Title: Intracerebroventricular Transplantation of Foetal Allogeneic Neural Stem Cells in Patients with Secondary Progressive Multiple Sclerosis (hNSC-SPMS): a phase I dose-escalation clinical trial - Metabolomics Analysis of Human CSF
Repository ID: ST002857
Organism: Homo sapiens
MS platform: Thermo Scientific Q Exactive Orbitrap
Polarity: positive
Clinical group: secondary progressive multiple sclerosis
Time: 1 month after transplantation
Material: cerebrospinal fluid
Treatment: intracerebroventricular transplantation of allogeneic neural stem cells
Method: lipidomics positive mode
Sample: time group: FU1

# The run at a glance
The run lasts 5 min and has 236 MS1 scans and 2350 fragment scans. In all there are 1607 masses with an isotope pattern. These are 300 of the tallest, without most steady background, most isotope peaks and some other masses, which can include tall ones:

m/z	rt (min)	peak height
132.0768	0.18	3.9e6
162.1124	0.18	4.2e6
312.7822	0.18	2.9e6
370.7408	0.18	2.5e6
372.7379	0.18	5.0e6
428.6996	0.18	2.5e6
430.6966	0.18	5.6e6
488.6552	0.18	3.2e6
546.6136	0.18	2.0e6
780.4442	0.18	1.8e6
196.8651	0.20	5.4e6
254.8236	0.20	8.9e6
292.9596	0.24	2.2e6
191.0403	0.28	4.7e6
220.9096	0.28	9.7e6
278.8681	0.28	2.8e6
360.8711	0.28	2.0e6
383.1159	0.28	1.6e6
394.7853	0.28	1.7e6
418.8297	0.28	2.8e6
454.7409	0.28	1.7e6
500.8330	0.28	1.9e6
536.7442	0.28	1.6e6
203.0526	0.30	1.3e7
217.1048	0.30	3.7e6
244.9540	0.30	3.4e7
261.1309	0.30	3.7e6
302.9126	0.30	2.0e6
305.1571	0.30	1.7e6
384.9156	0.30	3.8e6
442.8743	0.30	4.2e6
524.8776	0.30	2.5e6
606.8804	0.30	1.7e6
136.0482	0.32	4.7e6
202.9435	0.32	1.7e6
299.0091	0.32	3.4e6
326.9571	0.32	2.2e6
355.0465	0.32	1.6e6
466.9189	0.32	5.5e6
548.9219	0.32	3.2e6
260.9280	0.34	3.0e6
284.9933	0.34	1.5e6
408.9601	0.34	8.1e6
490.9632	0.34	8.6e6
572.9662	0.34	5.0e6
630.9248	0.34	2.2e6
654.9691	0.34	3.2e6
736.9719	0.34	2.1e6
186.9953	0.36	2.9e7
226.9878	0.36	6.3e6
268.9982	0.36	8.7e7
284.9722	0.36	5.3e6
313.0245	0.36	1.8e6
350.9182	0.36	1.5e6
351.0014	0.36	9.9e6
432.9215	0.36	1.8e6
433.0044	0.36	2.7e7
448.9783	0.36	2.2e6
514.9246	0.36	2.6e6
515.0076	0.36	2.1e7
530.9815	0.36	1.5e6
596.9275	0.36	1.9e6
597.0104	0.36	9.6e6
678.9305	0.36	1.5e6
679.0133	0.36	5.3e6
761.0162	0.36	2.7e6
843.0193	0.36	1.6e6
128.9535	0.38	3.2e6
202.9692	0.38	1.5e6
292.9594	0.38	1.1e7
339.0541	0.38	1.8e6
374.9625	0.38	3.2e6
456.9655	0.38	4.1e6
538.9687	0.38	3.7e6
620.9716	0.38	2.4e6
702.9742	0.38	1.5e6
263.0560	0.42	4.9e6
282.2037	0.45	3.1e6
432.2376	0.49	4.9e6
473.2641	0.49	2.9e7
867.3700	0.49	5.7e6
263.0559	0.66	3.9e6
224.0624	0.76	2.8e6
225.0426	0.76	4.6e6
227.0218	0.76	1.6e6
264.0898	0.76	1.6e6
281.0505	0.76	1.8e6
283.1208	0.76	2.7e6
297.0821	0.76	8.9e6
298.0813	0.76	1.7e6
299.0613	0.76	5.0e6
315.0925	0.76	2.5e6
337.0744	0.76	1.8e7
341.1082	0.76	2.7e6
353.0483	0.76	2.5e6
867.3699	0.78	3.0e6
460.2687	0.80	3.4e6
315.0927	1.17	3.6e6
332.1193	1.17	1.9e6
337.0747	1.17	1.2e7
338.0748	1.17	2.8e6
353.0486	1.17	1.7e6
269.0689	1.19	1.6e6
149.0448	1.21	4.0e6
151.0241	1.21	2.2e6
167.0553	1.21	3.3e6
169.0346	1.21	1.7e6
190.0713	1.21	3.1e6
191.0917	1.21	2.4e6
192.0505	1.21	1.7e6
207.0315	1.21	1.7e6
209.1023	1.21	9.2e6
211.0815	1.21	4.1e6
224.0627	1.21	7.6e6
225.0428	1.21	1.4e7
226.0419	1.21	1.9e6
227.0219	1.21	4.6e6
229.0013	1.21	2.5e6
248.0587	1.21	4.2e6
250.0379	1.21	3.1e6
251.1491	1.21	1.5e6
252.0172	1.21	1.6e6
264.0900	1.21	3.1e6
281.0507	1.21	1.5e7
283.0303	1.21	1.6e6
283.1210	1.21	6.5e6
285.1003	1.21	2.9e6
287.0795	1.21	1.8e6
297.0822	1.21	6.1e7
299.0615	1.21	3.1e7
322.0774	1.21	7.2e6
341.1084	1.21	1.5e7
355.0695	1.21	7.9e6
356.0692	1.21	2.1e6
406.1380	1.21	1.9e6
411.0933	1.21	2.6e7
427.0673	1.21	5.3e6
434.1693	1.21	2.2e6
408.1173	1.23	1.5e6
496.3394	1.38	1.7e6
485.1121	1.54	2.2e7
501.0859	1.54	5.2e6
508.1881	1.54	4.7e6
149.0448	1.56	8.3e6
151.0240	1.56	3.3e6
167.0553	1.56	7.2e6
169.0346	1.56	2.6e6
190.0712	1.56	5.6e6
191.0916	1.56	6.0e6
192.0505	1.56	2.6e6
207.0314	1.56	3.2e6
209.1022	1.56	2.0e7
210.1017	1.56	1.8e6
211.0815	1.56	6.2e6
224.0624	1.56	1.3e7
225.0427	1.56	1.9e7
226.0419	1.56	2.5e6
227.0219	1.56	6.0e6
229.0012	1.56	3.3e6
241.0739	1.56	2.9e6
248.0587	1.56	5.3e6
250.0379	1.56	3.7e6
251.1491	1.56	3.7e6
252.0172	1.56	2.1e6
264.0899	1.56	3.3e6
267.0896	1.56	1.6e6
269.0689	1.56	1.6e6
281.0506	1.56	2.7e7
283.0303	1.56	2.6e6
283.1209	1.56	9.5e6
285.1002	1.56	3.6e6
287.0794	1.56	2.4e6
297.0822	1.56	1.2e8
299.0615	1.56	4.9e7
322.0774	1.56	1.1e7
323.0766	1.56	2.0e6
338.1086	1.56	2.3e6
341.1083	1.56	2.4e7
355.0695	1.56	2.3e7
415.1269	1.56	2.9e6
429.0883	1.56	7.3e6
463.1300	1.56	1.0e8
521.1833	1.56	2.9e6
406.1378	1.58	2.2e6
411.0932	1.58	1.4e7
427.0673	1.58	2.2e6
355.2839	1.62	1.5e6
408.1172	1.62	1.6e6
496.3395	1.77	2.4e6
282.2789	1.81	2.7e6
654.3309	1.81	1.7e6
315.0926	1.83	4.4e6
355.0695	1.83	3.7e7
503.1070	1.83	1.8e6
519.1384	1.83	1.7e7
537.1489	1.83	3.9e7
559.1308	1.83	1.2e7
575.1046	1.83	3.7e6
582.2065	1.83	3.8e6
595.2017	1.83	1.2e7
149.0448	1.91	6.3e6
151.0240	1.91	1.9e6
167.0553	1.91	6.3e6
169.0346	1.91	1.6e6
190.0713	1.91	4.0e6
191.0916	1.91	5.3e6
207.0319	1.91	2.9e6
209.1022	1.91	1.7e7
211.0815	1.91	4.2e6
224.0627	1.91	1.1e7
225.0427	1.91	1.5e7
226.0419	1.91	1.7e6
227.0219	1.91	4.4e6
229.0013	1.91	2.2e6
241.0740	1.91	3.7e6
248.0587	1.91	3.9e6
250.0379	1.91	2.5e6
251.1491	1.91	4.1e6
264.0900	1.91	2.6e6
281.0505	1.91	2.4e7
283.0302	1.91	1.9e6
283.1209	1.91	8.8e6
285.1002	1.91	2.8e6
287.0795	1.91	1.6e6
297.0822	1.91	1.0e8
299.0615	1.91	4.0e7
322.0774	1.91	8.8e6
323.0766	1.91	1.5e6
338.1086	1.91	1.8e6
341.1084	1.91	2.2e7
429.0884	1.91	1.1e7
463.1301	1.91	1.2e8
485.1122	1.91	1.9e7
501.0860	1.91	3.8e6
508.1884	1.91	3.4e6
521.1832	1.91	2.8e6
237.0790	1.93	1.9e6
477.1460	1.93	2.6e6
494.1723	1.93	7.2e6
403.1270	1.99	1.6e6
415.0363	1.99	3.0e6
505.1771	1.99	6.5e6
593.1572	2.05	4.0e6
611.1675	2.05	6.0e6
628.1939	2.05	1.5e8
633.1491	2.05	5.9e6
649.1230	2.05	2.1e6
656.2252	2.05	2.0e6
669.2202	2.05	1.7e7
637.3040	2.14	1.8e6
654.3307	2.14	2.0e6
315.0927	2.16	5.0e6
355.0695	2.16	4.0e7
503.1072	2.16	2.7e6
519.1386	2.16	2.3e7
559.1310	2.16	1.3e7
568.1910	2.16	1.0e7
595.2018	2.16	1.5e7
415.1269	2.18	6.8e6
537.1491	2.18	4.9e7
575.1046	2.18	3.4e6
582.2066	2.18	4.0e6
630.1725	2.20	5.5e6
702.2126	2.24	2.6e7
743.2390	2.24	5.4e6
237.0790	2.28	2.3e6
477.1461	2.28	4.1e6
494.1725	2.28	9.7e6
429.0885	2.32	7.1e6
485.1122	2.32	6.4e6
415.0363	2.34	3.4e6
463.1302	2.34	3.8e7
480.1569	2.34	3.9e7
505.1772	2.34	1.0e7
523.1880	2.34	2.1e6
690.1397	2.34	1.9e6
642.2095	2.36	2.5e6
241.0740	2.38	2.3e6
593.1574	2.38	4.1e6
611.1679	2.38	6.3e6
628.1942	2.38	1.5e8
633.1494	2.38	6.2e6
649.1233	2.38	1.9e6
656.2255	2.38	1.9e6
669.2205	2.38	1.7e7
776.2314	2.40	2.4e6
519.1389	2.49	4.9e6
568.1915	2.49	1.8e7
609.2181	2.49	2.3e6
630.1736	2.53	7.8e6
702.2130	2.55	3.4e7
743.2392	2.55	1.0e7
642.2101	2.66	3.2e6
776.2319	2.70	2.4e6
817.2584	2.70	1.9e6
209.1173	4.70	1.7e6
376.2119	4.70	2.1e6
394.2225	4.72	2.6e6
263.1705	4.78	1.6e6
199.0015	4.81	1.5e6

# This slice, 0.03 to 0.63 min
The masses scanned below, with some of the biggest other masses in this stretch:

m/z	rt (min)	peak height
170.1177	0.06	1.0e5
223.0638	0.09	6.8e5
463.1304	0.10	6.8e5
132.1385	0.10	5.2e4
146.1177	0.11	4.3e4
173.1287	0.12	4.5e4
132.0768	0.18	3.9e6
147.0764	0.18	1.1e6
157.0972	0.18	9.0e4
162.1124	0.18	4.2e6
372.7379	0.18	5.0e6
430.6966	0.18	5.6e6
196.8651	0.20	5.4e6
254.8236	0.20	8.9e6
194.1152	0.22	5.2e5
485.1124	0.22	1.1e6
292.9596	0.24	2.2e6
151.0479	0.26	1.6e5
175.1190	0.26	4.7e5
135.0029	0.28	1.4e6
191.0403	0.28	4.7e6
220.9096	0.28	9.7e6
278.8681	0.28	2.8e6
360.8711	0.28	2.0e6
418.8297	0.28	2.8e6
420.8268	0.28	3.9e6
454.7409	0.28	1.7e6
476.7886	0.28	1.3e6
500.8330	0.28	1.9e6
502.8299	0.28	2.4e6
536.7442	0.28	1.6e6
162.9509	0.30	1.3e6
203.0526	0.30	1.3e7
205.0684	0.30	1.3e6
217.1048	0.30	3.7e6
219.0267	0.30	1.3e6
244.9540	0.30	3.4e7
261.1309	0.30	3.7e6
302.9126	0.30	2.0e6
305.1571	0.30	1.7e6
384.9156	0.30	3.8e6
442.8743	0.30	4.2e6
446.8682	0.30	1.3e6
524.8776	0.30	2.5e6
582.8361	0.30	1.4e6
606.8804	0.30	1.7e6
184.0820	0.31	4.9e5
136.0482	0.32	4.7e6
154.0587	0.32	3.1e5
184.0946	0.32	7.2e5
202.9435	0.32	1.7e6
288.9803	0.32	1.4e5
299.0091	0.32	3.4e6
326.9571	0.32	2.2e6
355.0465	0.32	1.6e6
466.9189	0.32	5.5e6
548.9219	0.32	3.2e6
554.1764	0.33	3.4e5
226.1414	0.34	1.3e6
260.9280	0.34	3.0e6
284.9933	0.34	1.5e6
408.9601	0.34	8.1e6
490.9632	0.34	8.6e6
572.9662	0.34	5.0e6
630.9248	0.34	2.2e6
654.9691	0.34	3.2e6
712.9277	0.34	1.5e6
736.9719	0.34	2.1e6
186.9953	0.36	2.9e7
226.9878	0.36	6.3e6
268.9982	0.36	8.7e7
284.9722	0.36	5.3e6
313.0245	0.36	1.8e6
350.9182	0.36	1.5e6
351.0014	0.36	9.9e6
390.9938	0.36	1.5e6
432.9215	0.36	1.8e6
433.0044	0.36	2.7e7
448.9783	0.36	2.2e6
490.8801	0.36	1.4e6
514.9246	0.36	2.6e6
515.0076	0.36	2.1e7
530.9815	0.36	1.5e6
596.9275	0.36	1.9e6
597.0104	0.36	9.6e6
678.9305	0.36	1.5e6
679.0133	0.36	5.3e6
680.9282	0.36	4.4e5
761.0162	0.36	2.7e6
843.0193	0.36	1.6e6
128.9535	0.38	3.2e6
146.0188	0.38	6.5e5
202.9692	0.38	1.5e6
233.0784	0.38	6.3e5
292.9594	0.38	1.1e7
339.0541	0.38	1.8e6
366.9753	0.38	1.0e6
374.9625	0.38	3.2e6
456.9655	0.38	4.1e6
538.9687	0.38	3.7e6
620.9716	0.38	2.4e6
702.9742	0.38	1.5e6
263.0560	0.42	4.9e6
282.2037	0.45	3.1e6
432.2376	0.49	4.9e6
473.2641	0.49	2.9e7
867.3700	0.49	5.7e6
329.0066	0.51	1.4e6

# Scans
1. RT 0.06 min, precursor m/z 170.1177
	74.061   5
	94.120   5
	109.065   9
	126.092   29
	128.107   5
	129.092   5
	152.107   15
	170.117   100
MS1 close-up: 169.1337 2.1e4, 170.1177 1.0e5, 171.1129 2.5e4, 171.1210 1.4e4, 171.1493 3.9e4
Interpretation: Composition C9H16NO2+; not identified further. (p = 1.00).
Fragment ions:
- 74.061 C3H8NO+ loss of C6H8O
- 109.065 C7H9O+ loss of C2H7NO
- 126.092 C7H12NO+ loss of C2H4O
- 128.107 C7H14NO+ loss of C2H2O
- 129.092 C7H13O2+ loss of C2H3N
- 152.107 C9H14NO+ loss of H2O
- 170.117 precursor

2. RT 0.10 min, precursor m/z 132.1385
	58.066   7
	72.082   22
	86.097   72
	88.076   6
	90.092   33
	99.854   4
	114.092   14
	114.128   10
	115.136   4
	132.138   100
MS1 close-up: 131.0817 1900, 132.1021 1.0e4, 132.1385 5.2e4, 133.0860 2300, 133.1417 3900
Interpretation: Ion C7H18NO+, likely [M+H]+ of C7H17NO; structure open. (p = 0.78). Class: Organonitrogen compounds.
Fragment ions:
- 58.066 C3H8N+ loss of C4H10O
- 72.082 C4H10N+ loss of C3H8O
- 86.097 C5H12N+ loss of C2H6O
- 88.076 C4H10NO+ loss of C3H8
- 90.092 C4H12NO+ loss of C3H6
- 114.128 C7H16N+ loss of H2O
- 132.138 precursor
Possible structures for C7H17NO [M+H]+ (probability):
- N-methyl-N-propylpropan-1-amine oxide, CCC[N+](C)([O-])CCC (in silico), p=0.13
- not listed, p=0.87

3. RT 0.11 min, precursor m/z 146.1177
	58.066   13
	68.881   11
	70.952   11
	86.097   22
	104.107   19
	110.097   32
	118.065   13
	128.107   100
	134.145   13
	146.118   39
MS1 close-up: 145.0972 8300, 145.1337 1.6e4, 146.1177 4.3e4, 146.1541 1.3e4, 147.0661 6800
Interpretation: Composition C7H16NO2+; not identified further. (p = 1.00).
Fragment ions:
- 58.066 C3H8N+ loss of C4H8O2
- 86.097 C5H12N+ loss of C2H4O2
- 104.107 C5H14NO+ loss of C2H2O
- 110.097 C7H12N+ loss of 2 H2O
- 128.107 C7H14NO+ loss of H2O
- 146.118 precursor

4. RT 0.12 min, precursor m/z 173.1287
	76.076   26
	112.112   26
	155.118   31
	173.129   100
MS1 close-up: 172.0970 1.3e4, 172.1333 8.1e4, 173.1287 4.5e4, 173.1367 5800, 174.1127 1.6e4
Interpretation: Composition C8H17N2O2+; not identified further. (p = 0.99).
Fragment ions:
- 76.076 C3H10NO+ loss of C5H7NO
- 112.112 C7H14N+ loss of CH3NO2
- 155.118 C8H15N2O+ loss of H2O
- 173.129 precursor

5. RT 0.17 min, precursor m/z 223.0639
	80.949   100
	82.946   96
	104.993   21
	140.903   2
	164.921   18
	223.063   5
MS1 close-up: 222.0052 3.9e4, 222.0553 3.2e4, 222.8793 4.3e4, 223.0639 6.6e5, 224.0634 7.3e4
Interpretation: Likely inorganic or metal-containing ion. (p = 0.80)

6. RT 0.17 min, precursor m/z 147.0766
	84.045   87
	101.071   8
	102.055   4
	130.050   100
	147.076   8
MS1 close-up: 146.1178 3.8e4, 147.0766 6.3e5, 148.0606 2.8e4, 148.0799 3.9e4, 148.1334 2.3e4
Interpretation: Level 2: Glutamine | C5H10N2O3 | [M+H]+ | N=C(O)CCC(N)C(=O)O. Compound class: Carboxylic acids and derivatives.
Fragment ions:
- 84.045 C4H6NO+ loss of CH5NO2
- 101.071 C4H9N2O+ loss of CH2O2
- 102.055 C4H8NO2+ loss of CH3NO
- 130.050 C5H8NO3+ loss of NH3
- 147.076 precursor

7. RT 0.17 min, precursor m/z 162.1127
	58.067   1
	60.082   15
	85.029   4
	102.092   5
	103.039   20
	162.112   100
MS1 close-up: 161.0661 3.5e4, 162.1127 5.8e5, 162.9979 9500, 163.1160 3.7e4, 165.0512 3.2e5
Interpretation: Composition C7H16NO3+; not identified further. (p = 1.00).
Fragment ions:
- 60.082 C3H10N+
- 85.029 C4H5O2+
- 102.092 C5H12NO+ loss of C2H4O2
- 103.039 C4H7O3+ loss of C3H9N
- 162.112 precursor

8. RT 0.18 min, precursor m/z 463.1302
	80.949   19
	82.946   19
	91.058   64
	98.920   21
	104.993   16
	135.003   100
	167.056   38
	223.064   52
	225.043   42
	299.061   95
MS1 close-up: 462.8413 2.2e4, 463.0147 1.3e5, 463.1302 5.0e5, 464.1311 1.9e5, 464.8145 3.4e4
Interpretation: Likely siloxane background ion. (p = 0.88)

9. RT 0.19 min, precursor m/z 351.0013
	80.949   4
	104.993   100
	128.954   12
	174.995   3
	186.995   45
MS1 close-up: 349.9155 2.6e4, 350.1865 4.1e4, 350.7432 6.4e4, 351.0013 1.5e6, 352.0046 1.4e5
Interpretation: Likely salt cluster ion: C8H12O8Na5+. (p = 0.97)

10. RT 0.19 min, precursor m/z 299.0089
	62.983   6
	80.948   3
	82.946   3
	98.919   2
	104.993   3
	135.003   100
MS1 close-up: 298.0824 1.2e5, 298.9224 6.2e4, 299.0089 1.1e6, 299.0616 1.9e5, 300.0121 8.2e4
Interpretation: No confident formula. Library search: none.

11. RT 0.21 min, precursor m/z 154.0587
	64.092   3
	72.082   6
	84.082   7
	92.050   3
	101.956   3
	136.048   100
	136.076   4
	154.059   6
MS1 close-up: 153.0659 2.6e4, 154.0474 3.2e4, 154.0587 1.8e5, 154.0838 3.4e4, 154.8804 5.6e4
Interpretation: Ion C4H9N3NaO2+, likely [M+Na]+ of C4H9N3O2; structure open. (p = 0.86). Class: Carboxylic acids and derivatives.
Fragment ions:
- 136.048 C4H7N3NaO+ loss of H2O
- 154.059 precursor
Possible structures for C4H9N3O2 [M+Na]+ (probability):
- Creatine, CN(CC(=O)O)C(=N)N, p=0.30
- 2-carbamimidamidopropanoic acid, CC(NC(=N)N)C(=O)O, p=0.08
- not listed, p=0.62

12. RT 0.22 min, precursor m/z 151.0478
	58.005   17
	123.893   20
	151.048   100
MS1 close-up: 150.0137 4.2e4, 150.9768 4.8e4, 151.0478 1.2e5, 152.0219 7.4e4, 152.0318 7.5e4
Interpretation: Ion formula probably C5H8N2NaO2+. This ion alone may not settle the call.

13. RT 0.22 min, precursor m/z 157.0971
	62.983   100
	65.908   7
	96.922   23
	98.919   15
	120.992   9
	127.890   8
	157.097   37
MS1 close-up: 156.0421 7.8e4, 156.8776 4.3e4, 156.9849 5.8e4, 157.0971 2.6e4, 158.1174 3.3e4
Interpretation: Likely inorganic or metal-containing ion. (p = 0.80) The spectrum may be mixed.

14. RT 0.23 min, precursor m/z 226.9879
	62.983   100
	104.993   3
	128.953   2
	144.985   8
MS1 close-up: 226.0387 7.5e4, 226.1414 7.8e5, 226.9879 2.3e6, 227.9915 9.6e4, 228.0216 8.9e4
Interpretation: Likely salt cluster ion: C4H7O5Na4+. (p = 0.97)

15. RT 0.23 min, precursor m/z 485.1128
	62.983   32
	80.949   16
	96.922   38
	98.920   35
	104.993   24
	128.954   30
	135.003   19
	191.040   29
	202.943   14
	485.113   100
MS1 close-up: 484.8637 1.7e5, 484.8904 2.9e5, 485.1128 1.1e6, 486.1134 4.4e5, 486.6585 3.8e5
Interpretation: Ion formula probably C23H21F3N2NaO3S+. This ion alone may not settle the call.

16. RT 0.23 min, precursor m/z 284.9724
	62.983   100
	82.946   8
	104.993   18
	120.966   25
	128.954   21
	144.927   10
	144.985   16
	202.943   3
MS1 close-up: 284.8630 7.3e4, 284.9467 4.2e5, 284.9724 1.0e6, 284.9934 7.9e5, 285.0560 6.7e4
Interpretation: Likely inorganic or metal-containing ion. (p = 0.80) The spectrum may be mixed.

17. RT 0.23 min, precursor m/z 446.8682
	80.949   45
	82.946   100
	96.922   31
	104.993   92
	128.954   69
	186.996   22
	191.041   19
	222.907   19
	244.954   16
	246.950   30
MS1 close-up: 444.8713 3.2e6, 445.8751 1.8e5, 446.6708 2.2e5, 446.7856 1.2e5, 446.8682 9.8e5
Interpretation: Likely inorganic or metal-containing ion. (p = 0.80)

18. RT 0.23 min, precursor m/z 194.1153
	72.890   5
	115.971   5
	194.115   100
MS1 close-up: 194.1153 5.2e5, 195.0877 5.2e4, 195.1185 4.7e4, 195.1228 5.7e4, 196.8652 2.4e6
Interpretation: Ion formula probably C9H17NNaO2+. A better scan would help confirm this.

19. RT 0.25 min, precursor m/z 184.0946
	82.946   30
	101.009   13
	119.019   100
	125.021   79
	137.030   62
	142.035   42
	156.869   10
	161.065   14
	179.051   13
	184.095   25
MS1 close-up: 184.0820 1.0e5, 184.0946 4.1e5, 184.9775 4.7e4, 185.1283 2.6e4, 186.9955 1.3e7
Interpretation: Composition C7H15NNaO3+; not identified further. Some main peaks are unassigned, so the spectrum may be mixed.

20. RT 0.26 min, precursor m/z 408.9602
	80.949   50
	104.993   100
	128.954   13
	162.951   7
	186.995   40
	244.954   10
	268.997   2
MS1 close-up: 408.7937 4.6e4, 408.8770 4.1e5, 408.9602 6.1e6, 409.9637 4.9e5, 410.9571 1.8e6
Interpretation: Likely salt cluster ion: C8H12O8ClNa6+. (p = 0.95)

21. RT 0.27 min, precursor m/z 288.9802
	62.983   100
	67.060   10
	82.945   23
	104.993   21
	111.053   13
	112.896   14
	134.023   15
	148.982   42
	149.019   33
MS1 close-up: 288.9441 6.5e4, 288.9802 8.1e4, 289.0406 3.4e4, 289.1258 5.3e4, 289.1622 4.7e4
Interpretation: Likely inorganic or metal-containing ion. (p = 0.80) The spectrum may be mixed.

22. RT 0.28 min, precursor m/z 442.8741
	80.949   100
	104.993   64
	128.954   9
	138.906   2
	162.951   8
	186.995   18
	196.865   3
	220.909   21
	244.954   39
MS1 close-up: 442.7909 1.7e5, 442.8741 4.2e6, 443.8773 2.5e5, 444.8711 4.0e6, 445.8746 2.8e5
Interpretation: Likely inorganic or metal-containing ion. (p = 0.80)

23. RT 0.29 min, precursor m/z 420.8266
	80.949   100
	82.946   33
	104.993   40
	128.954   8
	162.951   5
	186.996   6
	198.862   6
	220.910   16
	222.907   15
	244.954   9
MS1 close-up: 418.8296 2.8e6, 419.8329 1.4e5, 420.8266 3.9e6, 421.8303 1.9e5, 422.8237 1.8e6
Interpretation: Likely inorganic or metal-containing ion. (p = 0.80)

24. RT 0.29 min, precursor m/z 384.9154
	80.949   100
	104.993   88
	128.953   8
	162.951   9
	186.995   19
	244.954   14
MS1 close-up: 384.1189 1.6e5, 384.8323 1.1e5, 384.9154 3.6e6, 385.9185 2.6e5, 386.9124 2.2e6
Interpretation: Likely salt cluster ion: C6H9O6Cl2Na6+. (p = 0.96)

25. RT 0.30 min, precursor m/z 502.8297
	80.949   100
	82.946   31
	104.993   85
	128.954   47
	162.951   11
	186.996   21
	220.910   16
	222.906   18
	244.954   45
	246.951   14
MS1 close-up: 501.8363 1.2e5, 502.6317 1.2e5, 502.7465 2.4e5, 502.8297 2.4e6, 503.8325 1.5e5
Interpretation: Likely inorganic or metal-containing ion. (p = 0.80)

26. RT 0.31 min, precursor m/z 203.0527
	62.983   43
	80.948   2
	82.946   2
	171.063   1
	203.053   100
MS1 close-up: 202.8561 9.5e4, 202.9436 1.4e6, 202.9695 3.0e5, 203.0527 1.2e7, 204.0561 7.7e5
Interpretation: Likely inorganic or metal-containing ion. (p = 0.80)

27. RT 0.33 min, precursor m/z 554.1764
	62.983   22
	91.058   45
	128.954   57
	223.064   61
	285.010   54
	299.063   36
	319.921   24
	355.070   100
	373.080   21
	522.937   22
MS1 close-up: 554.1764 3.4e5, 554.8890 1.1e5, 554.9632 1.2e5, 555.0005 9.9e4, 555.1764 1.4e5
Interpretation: Likely siloxane background ion. (p = 0.77)

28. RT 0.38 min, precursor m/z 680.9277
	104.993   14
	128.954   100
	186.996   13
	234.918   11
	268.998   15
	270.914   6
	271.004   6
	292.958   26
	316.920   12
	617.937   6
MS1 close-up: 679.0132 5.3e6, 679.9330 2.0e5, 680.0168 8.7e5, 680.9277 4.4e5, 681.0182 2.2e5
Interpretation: Likely inorganic or metal-containing ion. (p = 0.65)

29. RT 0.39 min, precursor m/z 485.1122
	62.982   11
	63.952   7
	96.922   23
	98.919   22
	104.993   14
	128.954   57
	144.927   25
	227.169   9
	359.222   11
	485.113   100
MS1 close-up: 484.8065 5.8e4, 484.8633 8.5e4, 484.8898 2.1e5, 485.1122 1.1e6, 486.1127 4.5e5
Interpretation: Composition C23H21F3N2NaO3S+; not identified further. This ion alone may not settle the call. Some main peaks are unassigned, so the spectrum may be mixed.

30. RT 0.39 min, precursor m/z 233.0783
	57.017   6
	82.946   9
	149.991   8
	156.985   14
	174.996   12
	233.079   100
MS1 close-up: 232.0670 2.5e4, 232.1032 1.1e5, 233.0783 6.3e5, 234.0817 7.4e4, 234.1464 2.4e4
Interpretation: Ion formula probably C11H14NaO4+.

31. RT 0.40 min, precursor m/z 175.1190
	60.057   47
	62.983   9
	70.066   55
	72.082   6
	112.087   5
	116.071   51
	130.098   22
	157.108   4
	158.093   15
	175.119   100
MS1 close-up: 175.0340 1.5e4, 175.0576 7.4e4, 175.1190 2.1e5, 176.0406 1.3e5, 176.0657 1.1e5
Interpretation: Arginine, C6H14N4O2, [M+H]+, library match (level 2). SMILES N=C(N)NCCCC(N)C(=O)O.
Fragment ions:
- 70.066 C4H8N+
- 72.082 C4H10N+
- 112.087 C5H10N3+ loss of CH5NO2
- 116.071 C5H10NO2+ (*CCCC(N)C(=O)O)
- 130.098 C5H12N3O+ loss of CH3NO
- 158.093 C6H12N3O2+ loss of NH3
- 175.119 precursor

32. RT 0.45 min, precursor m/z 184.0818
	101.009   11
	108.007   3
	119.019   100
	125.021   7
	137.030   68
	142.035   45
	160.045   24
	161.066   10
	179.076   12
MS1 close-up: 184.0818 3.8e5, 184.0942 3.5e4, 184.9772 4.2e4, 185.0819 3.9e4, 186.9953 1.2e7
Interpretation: Likely magnesium adduct ion: MgC7H14NO3+. (p = 0.67)

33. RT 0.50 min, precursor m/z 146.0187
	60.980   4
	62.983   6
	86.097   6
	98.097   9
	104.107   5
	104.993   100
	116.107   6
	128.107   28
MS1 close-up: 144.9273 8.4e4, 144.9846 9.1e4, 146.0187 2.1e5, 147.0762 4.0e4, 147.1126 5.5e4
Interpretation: Likely salt cluster ion: C4H6NO2Na2+. (p = 0.97)

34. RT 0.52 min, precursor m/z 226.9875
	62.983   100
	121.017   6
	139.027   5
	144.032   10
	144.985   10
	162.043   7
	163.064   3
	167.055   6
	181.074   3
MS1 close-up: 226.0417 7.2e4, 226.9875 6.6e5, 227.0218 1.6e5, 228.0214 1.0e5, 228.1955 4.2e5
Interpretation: Likely salt cluster ion: C4H7O5Na4+. (p = 0.97)

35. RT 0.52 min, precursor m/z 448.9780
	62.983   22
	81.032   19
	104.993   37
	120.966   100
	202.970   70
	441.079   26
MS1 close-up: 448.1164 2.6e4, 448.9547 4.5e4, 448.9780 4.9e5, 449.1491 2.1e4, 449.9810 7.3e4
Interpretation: Likely inorganic or metal-containing ion. (p = 0.80)

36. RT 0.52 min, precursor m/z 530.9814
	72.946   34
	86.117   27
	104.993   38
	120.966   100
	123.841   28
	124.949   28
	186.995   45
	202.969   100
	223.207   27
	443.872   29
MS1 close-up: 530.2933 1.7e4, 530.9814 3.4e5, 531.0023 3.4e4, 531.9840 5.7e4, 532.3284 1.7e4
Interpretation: Likely inorganic or metal-containing ion. (p = 0.65)

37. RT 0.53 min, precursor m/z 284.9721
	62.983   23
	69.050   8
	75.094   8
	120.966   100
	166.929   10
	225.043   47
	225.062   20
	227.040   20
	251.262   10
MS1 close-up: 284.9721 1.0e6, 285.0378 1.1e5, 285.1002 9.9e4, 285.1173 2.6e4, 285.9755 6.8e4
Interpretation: Likely salt cluster ion: C4H9O8PNa3+. (p = 0.96)

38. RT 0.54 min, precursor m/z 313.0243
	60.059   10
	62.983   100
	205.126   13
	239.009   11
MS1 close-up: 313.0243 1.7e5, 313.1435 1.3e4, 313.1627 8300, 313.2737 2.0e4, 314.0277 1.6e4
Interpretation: Likely inorganic or metal-containing ion. A better scan would help confirm this. (p = 0.78)

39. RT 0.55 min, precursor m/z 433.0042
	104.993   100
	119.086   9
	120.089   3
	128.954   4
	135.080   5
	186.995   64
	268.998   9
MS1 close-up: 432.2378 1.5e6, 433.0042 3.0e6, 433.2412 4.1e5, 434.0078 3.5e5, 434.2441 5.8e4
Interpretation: Likely salt cluster ion: C10H15O10Na6+. (p = 0.87)

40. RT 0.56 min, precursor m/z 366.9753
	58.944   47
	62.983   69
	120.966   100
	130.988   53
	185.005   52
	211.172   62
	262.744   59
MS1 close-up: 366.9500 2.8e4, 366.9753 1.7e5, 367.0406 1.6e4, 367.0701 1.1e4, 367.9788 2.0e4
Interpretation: Likely inorganic or metal-containing ion. (p = 0.65)

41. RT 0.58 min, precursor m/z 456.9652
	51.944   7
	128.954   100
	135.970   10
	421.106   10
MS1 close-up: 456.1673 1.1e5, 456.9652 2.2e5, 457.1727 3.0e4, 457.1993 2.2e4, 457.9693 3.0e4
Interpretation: Likely inorganic or metal-containing ion. (p = 0.65)

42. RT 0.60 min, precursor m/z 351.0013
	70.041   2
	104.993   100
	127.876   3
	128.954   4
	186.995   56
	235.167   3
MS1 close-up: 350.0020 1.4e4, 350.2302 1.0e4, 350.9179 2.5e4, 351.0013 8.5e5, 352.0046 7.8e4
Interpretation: Likely salt cluster ion: C8H12O8Na5+. (p = 0.97)

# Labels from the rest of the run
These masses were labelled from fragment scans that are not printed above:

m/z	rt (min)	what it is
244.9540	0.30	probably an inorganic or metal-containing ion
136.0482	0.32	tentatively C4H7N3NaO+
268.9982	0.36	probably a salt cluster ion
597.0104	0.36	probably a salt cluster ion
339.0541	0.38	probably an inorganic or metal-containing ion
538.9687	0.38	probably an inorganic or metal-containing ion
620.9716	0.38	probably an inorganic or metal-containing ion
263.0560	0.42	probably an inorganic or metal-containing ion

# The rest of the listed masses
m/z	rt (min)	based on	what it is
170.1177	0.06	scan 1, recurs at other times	C9H16NO2+ (perhaps background, or a peak's tail)
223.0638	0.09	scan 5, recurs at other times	probably an inorganic or metal-containing ion (perhaps background, or a peak's tail)
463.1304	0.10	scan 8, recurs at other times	probably a siloxane background ion (perhaps background, or a peak's tail)
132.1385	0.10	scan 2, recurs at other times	probably C7H17NO [M+H]+ (perhaps background, or a peak's tail)
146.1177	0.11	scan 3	C7H16NO2+
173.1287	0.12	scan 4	C8H17N2O2+
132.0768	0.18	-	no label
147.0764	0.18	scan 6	putatively Glutamine, C5H10N2O3 [M+H]+
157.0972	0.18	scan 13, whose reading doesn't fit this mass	no label
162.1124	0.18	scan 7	C7H16NO3+
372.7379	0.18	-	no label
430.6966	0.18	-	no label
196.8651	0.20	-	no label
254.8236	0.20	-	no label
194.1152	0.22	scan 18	tentatively C9H17NNaO2+
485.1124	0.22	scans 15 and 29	tentatively C23H21F3N2NaO3S+
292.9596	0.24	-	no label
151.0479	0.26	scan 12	tentatively C5H8N2NaO2+
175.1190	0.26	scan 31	putatively Arginine, C6H14N4O2 [M+H]+
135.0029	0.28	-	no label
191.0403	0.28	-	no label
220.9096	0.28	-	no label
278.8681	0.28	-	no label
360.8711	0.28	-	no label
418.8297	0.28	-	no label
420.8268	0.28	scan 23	probably an inorganic or metal-containing ion
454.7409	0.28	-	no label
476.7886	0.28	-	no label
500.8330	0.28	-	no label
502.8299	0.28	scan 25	probably an inorganic or metal-containing ion
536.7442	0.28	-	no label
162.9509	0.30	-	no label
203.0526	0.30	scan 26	probably an inorganic or metal-containing ion
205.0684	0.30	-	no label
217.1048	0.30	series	likely an ethoxylated polymer, one of a series with steps of C2H4O
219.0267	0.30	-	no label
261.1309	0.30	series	likely an ethoxylated polymer, one of a series with steps of C2H4O
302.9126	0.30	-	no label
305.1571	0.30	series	likely an ethoxylated polymer, one of a series with steps of C2H4O
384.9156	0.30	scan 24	probably a salt cluster ion
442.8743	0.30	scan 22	probably an inorganic or metal-containing ion
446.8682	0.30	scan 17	probably an inorganic or metal-containing ion
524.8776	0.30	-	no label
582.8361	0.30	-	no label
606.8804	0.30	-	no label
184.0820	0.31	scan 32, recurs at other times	probably a magnesium adduct ion (perhaps background, or a peak's tail)
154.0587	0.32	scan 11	probably C4H9N3O2 [M+Na]+
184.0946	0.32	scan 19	probably C7H15NNaO3+ (the spectrum may be mixed)
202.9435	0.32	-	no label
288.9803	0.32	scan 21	probably an inorganic or metal-containing ion
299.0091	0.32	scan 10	no label
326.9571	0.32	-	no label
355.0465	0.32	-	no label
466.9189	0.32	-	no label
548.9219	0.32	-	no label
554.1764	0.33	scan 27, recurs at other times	probably a siloxane background ion (perhaps background, or a peak's tail)
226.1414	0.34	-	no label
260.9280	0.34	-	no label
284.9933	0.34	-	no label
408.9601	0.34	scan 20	probably a salt cluster ion
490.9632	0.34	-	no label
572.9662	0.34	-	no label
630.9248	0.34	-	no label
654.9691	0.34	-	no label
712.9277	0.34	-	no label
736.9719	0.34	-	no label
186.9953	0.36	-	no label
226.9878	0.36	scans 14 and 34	probably a salt cluster ion
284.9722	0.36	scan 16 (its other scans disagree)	probably an inorganic or metal-containing ion
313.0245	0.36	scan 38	probably an inorganic or metal-containing ion
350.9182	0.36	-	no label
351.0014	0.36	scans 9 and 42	probably a salt cluster ion
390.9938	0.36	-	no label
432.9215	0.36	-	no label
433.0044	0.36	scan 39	probably a salt cluster ion
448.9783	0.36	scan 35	probably an inorganic or metal-containing ion
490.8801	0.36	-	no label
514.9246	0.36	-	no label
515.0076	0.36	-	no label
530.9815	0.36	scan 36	probably an inorganic or metal-containing ion
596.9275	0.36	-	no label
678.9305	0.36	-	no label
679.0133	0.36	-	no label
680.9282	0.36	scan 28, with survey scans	probably an isotope peak of 678.9305
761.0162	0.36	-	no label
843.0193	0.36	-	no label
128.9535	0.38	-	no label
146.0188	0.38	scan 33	probably a salt cluster ion
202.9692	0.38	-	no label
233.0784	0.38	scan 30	tentatively C11H14NaO4+
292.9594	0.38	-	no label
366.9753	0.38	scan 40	probably an inorganic or metal-containing ion
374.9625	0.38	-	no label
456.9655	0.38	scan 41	probably an inorganic or metal-containing ion
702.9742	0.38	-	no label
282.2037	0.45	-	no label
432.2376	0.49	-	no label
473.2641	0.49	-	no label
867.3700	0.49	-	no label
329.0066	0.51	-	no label